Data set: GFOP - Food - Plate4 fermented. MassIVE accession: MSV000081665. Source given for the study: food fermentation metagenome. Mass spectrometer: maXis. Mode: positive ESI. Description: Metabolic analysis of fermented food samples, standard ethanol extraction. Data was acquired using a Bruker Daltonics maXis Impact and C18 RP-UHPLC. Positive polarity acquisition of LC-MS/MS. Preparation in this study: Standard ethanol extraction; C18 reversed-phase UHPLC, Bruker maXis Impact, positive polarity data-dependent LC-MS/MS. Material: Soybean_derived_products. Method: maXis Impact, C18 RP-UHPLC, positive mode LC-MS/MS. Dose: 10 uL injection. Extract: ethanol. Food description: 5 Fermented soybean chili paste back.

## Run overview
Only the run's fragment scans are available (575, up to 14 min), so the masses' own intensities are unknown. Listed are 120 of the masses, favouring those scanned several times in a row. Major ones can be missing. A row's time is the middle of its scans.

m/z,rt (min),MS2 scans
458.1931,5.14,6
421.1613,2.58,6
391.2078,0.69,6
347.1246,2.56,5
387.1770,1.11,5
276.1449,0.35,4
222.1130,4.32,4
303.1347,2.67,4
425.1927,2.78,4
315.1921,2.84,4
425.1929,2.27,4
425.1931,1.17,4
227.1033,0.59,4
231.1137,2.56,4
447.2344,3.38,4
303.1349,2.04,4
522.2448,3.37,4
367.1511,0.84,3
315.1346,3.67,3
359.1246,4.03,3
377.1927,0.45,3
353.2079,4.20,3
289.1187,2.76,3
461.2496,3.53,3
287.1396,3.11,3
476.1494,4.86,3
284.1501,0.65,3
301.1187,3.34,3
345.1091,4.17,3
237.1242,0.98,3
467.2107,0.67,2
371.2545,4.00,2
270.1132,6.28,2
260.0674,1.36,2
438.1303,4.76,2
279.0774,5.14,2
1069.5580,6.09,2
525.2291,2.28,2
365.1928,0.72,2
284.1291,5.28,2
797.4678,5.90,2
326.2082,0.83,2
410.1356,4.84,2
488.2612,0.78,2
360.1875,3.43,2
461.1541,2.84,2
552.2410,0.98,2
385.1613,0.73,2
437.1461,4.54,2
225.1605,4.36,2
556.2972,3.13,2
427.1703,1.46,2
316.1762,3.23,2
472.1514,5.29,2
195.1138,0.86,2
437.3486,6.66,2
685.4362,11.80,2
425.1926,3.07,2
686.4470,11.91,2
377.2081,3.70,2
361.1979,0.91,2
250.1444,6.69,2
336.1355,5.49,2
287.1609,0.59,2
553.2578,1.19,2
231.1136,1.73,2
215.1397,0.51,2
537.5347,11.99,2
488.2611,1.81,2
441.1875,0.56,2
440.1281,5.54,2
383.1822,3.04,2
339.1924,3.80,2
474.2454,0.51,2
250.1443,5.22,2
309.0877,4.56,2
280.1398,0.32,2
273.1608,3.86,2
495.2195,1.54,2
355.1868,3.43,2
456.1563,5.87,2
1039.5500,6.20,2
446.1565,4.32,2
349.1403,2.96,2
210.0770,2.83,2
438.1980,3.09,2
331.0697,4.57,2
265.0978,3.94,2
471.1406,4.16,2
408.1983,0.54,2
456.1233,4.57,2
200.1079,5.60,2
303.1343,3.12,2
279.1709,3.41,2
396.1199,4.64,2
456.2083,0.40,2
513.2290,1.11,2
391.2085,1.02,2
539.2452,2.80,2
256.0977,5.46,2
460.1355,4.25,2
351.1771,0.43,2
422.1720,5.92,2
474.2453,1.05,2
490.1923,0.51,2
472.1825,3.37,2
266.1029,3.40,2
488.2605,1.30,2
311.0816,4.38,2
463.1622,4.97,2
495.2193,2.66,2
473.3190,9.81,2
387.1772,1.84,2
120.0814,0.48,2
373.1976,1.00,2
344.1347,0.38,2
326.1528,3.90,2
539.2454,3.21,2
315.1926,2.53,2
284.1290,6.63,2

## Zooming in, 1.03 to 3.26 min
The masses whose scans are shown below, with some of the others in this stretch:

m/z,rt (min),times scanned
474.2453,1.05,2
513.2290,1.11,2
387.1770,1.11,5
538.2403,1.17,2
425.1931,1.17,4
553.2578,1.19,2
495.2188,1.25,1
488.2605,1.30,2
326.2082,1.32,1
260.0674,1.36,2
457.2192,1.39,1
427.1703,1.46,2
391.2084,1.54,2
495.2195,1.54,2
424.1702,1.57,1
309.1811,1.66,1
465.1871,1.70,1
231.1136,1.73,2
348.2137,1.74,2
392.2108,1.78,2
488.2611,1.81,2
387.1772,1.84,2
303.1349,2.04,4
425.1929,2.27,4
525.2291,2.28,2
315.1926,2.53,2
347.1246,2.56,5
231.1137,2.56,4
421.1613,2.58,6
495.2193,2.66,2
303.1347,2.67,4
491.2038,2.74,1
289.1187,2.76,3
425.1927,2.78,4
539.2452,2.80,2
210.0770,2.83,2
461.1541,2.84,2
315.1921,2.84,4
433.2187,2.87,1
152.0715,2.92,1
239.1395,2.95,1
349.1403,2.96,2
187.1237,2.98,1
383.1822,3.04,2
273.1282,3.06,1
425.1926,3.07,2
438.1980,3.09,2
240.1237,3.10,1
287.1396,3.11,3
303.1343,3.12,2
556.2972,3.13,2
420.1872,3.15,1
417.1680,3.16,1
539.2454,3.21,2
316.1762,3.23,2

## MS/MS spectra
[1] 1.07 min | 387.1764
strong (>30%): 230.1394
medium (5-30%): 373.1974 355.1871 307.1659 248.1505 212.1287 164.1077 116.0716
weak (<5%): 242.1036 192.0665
By mass alone: 164.1077 C10H14NO+, 116.0716 C5H10NO2+. Ranked ion formulas (unconfirmed): C17H27N2O8+ 0.14.

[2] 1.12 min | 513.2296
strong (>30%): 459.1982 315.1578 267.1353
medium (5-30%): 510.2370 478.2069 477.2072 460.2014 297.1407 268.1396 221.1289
Precursor loses 3 H2O to 459.1982. C20H37N2O13+; most likely C20H36N2O13 as [M+H]+. No structure assigned. Estimated probability 0.75.

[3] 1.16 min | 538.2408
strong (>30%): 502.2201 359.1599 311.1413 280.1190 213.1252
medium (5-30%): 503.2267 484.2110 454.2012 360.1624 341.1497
C25H36N3O10+; most likely C25H35N3O10 as [M+H]+. No structure assigned. Estimated probability 0.91.
Chance of each structure for C25H35N3O10 [M+H]+: 0.21 O=C(CNC(Cc1ccc(O)cc1)C(=O)N1CCCC1C(=O)N1CCCC1C(=O)O)C(O)C(O)C(O)CO (in silico) | 0.79 something else

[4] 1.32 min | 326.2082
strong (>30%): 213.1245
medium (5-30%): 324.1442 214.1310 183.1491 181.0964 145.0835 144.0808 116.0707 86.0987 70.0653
Best ion formula, uncertain: C16H28N3O4+. The call may need more than this one scan. Estimated probability 0.54.
Chance of each structure for C16H27N3O4 [M+H]+: 0.17 Pro-Ile-Pro, CCC(C)C(NC(=O)C1CCCN1)C(=O)N1CCCC1C(=O)O | 0.03 Pro-Leu-Pro, CC(C)CC(NC(=O)C1CCCN1)C(=O)N1CCCC1C(=O)O | 0.80 something else

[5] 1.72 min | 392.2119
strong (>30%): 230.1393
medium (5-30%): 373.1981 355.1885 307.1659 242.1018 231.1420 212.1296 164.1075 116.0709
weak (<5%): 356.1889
By mass alone: 164.1075 C10H14NO+, 116.0709 C5H10NO2+.

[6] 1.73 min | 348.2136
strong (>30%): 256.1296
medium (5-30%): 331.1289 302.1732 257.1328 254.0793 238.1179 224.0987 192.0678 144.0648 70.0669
Unknown.

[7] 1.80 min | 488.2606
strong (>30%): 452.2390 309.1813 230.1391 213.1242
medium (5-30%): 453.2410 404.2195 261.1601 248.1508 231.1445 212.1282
Precursor loses 2 H2O to 452.2390. C22H38N3O9+; most likely C22H37N3O9 as [M+H]+. No structure assigned. Estimated probability 0.82.
Chance of each structure for C22H37N3O9 [M+H]+: 0.09 CC(C)CC(NCC(=O)C(O)C(O)C(O)CO)C(=O)N1CCCC1C(=O)N1CCCC1C(=O)O (in silico) | 0.05 CCC(C)C(NCC(=O)C(O)C(O)C(O)CO)C(=O)N1CCCC1C(=O)N1CCCC1C(=O)O (in silico) | 0.86 something else

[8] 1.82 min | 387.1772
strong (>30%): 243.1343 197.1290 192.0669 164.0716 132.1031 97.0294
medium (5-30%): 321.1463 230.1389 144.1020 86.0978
Best ion formula, uncertain: C17H27N2O8+. Estimated probability 0.64.

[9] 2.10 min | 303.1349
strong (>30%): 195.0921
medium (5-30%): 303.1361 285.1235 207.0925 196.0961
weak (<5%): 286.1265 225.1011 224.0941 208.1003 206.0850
Precursor loses H2O to 285.1235. Tentatively Aspergillspin B, OCC(O)C(O)CC(O)c1nccc2c1[nH]c1ccccc12 (C16H18N2O4, [M+H]+). Estimated probability 0.63.
Chance of each structure for C16H18N2O4 [M+H]+: 0.63 Aspergillspin B, OCC(O)C(O)CC(O)c1nccc2c1[nH]c1ccccc12 | 0.37 something else

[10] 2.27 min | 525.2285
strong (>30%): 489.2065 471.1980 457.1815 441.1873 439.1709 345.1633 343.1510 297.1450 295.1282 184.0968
Precursor loses 2 H2O to 489.2065, 3 H2O to 471.1980.

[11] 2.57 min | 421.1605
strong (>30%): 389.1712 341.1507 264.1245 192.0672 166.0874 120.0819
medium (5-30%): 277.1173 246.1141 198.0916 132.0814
By mass alone: 166.0874 C9H12NO2+, 132.0814 C9H10N+, 120.0819 C8H10N+. Commonly read as 120.0819 (phenylalanine immonium), though other structures fit.

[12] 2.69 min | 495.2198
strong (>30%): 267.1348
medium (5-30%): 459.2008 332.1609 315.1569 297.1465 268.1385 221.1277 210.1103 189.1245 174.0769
Precursor loses C6H12O6 to 315.1569. C20H35N2O12+; most likely C20H34N2O12 as [M+H]+. No structure assigned. Estimated probability 0.79.

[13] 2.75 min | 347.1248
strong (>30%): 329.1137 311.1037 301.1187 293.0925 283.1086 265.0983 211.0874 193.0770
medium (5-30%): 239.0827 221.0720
C17H19N2O6+; most likely C17H18N2O6 as [M+H]+. No structure assigned. Estimated probability 0.99.
Chance of each structure for C17H18N2O6 [M+H]+: 0.14 O=C(O)c1cc2c([nH]c3ccccc32)c(C(O)CC(O)C(O)CO)n1 (in silico) | 0.86 something else

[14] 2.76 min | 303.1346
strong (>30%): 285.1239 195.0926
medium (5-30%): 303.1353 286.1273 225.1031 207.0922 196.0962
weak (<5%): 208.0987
Precursor loses H2O to 285.1239. Tentatively Aspergillspin B, OCC(O)C(O)CC(O)c1nccc2c1[nH]c1ccccc12 (C16H18N2O4, [M+H]+). Estimated probability 0.63.
Chance of each structure for C16H18N2O4 [M+H]+: 0.63 Aspergillspin B, OCC(O)C(O)CC(O)c1nccc2c1[nH]c1ccccc12 | 0.37 something else

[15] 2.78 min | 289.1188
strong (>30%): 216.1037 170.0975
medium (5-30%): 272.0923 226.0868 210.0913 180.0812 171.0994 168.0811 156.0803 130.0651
C15H17N2O4+; most likely C15H16N2O4 as [M+H]+. No structure assigned. Estimated probability 0.99.
Chance of each structure for C15H16N2O4 [M+H]+: 0.49 O=C(O)CCC1NC(C(=O)O)Cc2c1[nH]c1ccccc21 | 0.09 O=C(O)CCC1(C(=O)O)NCCc2c1[nH]c1ccccc21 | 0.42 something else

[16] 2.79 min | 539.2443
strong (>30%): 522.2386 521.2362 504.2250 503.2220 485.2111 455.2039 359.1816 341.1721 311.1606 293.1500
Precursor loses C6H12O6 to 359.1816.

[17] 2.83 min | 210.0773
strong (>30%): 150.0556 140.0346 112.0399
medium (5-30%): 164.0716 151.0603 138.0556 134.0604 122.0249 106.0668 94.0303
C10H12NO4+; most likely C10H11NO4 as [M+H]+. No structure assigned. Estimated probability 0.98.

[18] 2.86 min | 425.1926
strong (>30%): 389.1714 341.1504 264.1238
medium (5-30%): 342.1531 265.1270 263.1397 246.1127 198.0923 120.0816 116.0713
C20H29N2O8+; most likely C20H28N2O8 as [M+H]+. No structure assigned. Estimated probability 0.99. Class: Carboxylic acids and derivatives.
Chance of each structure for C20H28N2O8 [M+H]+: 0.19 O=C(CNC(Cc1ccccc1)C(=O)N1CCCC1C(=O)O)C(O)C(O)C(O)CO (in silico) | 0.04 O=C(O)C1CCCN1C(=O)C(Cc1ccccc1)NCC1(O)OC(CO)C(O)C1O (in silico) | 0.77 something else

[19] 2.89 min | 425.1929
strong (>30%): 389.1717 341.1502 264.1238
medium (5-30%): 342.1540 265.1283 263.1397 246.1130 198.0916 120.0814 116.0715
C20H29N2O8+; most likely C20H28N2O8 as [M+H]+. No structure assigned. Estimated probability 0.99. Class: Carboxylic acids and derivatives.
Chance of each structure for C20H28N2O8 [M+H]+: 0.19 O=C(CNC(Cc1ccccc1)C(=O)N1CCCC1C(=O)O)C(O)C(O)C(O)CO (in silico) | 0.04 O=C(O)C1CCCN1C(=O)C(Cc1ccccc1)NCC1(O)OC(CO)C(O)C1O (in silico) | 0.77 something else

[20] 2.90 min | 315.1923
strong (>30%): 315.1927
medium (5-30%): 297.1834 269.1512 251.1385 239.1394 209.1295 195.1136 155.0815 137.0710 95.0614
Level 4: C15H26N2O5 | [M+H]+.

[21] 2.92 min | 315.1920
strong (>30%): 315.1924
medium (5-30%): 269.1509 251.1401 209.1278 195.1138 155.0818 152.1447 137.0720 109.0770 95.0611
Precursor loses C2H6O to 269.1509. By mass alone: 152.1447 C10H18N+, 137.0720 C7H9N2O+, 109.0770 C6H9N2+, 95.0611 C5H7N2+.

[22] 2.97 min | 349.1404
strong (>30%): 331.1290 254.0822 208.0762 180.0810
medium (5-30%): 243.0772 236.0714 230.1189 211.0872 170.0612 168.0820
C17H21N2O6+; most likely C17H20N2O6 as [M+H]+. No structure assigned. Estimated probability 0.74.

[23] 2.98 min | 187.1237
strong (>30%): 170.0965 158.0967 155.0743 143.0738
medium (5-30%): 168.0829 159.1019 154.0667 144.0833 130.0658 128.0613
Precursor loses NH3 to 170.0965. Tentatively Tetrahydroharman, CC1NCCc2c1[nH]c1ccccc21 (C12H14N2, [M+H]+). Estimated probability 0.63.
Chance of each structure for C12H14N2 [M+H]+: 0.63 Tetrahydroharman, CC1NCCc2c1[nH]c1ccccc21 | 0.06 1-methyl-2,3,4,5-tetrahydro-1H-pyrido[4,3-b]indole, CC1NCCc2[nH]c3ccccc3c21 | 0.31 something else

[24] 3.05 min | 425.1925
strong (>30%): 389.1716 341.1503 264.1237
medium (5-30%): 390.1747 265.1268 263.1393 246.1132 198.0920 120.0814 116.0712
C20H29N2O8+; most likely C20H28N2O8 as [M+H]+. No structure assigned. Estimated probability 0.99.
Chance of each structure for C20H28N2O8 [M+H]+: 0.19 O=C(CNC(Cc1ccccc1)C(=O)N1CCCC1C(=O)O)C(O)C(O)C(O)CO (in silico) | 0.04 O=C(O)C1CCCN1C(=O)C(Cc1ccccc1)NCC1(O)OC(CO)C(O)C1O (in silico) | 0.77 something else

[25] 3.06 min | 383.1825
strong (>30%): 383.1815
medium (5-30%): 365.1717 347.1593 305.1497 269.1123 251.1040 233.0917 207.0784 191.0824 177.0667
Precursor loses H2O to 365.1717. C18H27N2O7+; most likely C18H26N2O7 as [M+H]+. No structure assigned. Estimated probability 0.72.

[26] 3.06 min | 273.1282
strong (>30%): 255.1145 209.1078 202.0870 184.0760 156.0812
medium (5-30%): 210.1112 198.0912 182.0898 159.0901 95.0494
By mass alone: 95.0494 C6H7O+.

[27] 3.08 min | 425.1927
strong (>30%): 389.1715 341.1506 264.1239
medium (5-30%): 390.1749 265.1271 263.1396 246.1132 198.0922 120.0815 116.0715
C20H29N2O8+; most likely C20H28N2O8 as [M+H]+. No structure assigned. Estimated probability 0.99. Class: Carboxylic acids and derivatives.
Chance of each structure for C20H28N2O8 [M+H]+: 0.19 O=C(CNC(Cc1ccccc1)C(=O)N1CCCC1C(=O)O)C(O)C(O)C(O)CO (in silico) | 0.04 O=C(O)C1CCCN1C(=O)C(Cc1ccccc1)NCC1(O)OC(CO)C(O)C1O (in silico) | 0.77 something else

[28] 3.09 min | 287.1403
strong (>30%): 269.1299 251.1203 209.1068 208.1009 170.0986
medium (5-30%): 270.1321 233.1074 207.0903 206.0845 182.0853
C16H19N2O3+; most likely C16H18N2O3 as [M+H]+. No structure assigned. Estimated probability 0.97.
Chance of each structure for C16H18N2O3 [M+H]+: 0.07 5-(9H-pyrido[3,4-b]indol-1-yl)pentane-1,2,5-triol, OCC(O)CCC(O)c1nccc2c1[nH]c1ccccc12 (in silico) | 0.05 CC(C(O)CO)C(O)c1nccc2c1[nH]c1ccccc12 (in silico) | 0.03 OCC(O)C(O)CCc1nccc2c1[nH]c1ccccc12 (in silico) | 0.85 something else

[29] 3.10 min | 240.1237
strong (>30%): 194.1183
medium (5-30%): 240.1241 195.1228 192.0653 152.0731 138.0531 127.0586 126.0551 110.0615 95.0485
Precursor loses CH2O2 to 194.1183. Best ion formula, uncertain: C12H18NO4+. May be an in-source fragment. Estimated probability 0.53.

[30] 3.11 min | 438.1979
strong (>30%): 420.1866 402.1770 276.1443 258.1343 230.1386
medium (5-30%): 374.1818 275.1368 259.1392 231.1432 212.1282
Precursor loses H2O to 420.1866, 2 H2O to 402.1770, C6H10O5 to 276.1443, C6H12O6 to 258.1343. C18H32NO11+; most likely C18H31NO11 as [M+H]+. No structure assigned. Estimated probability 0.86.

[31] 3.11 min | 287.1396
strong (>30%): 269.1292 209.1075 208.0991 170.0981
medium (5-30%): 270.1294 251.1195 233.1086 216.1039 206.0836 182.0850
C16H19N2O3+; most likely C16H18N2O3 as [M+H]+. No structure assigned. Estimated probability 0.97.
Chance of each structure for C16H18N2O3 [M+H]+: 0.07 5-(9H-pyrido[3,4-b]indol-1-yl)pentane-1,2,5-triol, OCC(O)CCC(O)c1nccc2c1[nH]c1ccccc12 (in silico) | 0.05 CC(C(O)CO)C(O)c1nccc2c1[nH]c1ccccc12 (in silico) | 0.03 OCC(O)C(O)CCc1nccc2c1[nH]c1ccccc12 (in silico) | 0.85 something else

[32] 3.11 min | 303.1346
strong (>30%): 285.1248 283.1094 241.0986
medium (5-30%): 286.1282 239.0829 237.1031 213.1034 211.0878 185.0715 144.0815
C16H19N2O4+; most likely C16H18N2O4 as [M+H]+. No structure assigned. Estimated probability 0.90.

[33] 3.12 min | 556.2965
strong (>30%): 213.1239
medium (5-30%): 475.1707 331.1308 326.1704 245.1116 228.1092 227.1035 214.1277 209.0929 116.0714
C25H42N5O9+; most likely C25H41N5O9 as [M+H]+. No structure assigned. A better scan would help confirm this. Estimated probability 0.91.
Chance of each structure for C25H41N5O9 [M+H]+: 0.19 CC(=O)NC(C(=O)NC(C(=O)NC(C(=O)N1CCCC1C(=O)N1CCCC1C(=O)O)C(C)C)C(C)O)C(C)O (in silico) | 0.81 something else

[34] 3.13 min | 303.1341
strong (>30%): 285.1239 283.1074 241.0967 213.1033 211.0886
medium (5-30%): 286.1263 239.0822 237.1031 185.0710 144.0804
Precursor loses H2O to 285.1239. Ranked ion formulas (unconfirmed): C12H25NaO5P+ 0.10.

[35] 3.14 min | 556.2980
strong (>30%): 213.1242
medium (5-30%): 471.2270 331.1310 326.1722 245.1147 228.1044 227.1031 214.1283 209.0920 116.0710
C25H42N5O9+; most likely C25H41N5O9 as [M+H]+. No structure assigned. Estimated probability 0.94.
Chance of each structure for C25H41N5O9 [M+H]+: 0.21 CC(=O)NC(C(=O)NC(C(=O)NC(C(=O)N1CCCC1C(=O)N1CCCC1C(=O)O)C(C)C)C(C)O)C(C)O (in silico) | 0.79 something else

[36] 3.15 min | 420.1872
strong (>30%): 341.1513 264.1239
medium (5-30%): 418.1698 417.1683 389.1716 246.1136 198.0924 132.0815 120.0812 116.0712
The ion is C18H30NO10+. This ion alone may not settle the call. Much of the strong signal is not assigned to this ion.

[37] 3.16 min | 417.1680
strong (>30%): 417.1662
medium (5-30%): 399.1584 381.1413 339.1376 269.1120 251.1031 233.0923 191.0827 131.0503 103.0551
Precursor loses H2O to 399.1584. By mass alone: 103.0551 C8H7+.

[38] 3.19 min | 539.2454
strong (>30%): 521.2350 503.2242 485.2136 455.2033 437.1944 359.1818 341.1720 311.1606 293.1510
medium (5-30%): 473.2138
Precursor loses H2O to 521.2350, 2 H2O to 503.2242, 3 H2O to 485.2136, C6H12O6 to 359.1818.

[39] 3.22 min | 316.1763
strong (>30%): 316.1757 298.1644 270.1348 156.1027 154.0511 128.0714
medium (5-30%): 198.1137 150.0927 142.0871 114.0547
Precursor loses C2H6O to 270.1348. Best ion formula, uncertain: C15H26NO6+. Estimated probability 0.59.

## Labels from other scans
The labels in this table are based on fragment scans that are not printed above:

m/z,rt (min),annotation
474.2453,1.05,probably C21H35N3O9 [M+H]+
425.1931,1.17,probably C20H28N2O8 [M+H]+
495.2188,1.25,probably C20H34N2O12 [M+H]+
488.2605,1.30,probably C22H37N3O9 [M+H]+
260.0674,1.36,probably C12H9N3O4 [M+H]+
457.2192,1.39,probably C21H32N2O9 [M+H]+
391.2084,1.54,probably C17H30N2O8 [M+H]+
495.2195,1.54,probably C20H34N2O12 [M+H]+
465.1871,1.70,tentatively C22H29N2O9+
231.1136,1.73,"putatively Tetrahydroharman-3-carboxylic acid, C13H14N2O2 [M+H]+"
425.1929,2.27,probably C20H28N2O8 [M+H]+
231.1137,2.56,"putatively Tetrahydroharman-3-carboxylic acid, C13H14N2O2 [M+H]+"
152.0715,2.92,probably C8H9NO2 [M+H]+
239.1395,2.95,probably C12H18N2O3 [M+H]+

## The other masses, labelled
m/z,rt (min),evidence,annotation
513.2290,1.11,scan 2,probably C20H36N2O13 [M+H]+
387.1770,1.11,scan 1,unknown
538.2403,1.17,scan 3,probably C25H35N3O10 [M+H]+
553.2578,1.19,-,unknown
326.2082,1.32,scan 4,tentatively C16H28N3O4+
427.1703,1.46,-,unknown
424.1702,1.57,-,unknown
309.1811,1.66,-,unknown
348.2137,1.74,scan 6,unknown
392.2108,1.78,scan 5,unknown
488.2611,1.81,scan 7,probably C22H37N3O9 [M+H]+
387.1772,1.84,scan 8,tentatively C17H27N2O8+
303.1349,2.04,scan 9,"tentatively Aspergillspin B, C16H18N2O4 [M+H]+"
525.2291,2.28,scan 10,unknown
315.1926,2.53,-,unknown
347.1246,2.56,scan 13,probably C17H18N2O6 [M+H]+
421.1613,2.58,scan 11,unknown
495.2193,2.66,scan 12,probably C20H34N2O12 [M+H]+
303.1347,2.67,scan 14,"tentatively Aspergillspin B, C16H18N2O4 [M+H]+"
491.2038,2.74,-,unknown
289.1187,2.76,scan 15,probably C15H16N2O4 [M+H]+
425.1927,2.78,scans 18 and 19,probably C20H28N2O8 [M+H]+
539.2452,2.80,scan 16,unknown
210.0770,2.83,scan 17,probably C10H11NO4 [M+H]+
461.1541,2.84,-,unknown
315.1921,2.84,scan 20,probably C15H26N2O5 [M+H]+
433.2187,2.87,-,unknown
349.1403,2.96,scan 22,probably C17H20N2O6 [M+H]+
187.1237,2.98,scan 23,"tentatively Tetrahydroharman, C12H14N2 [M+H]+"
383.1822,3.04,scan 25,probably C18H26N2O7 [M+H]+
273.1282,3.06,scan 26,unknown
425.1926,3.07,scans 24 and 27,probably C20H28N2O8 [M+H]+
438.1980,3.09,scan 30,probably C18H31NO11 [M+H]+
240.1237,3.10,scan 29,tentatively C12H18NO4+
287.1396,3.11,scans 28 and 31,probably C16H18N2O3 [M+H]+
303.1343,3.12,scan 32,probably C16H18N2O4 [M+H]+
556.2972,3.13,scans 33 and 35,probably C25H41N5O9 [M+H]+
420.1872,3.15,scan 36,probably C18H30NO10+ (the spectrum may be mixed)
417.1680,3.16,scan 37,unknown
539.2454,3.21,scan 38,unknown
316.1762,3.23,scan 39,tentatively C15H26NO6+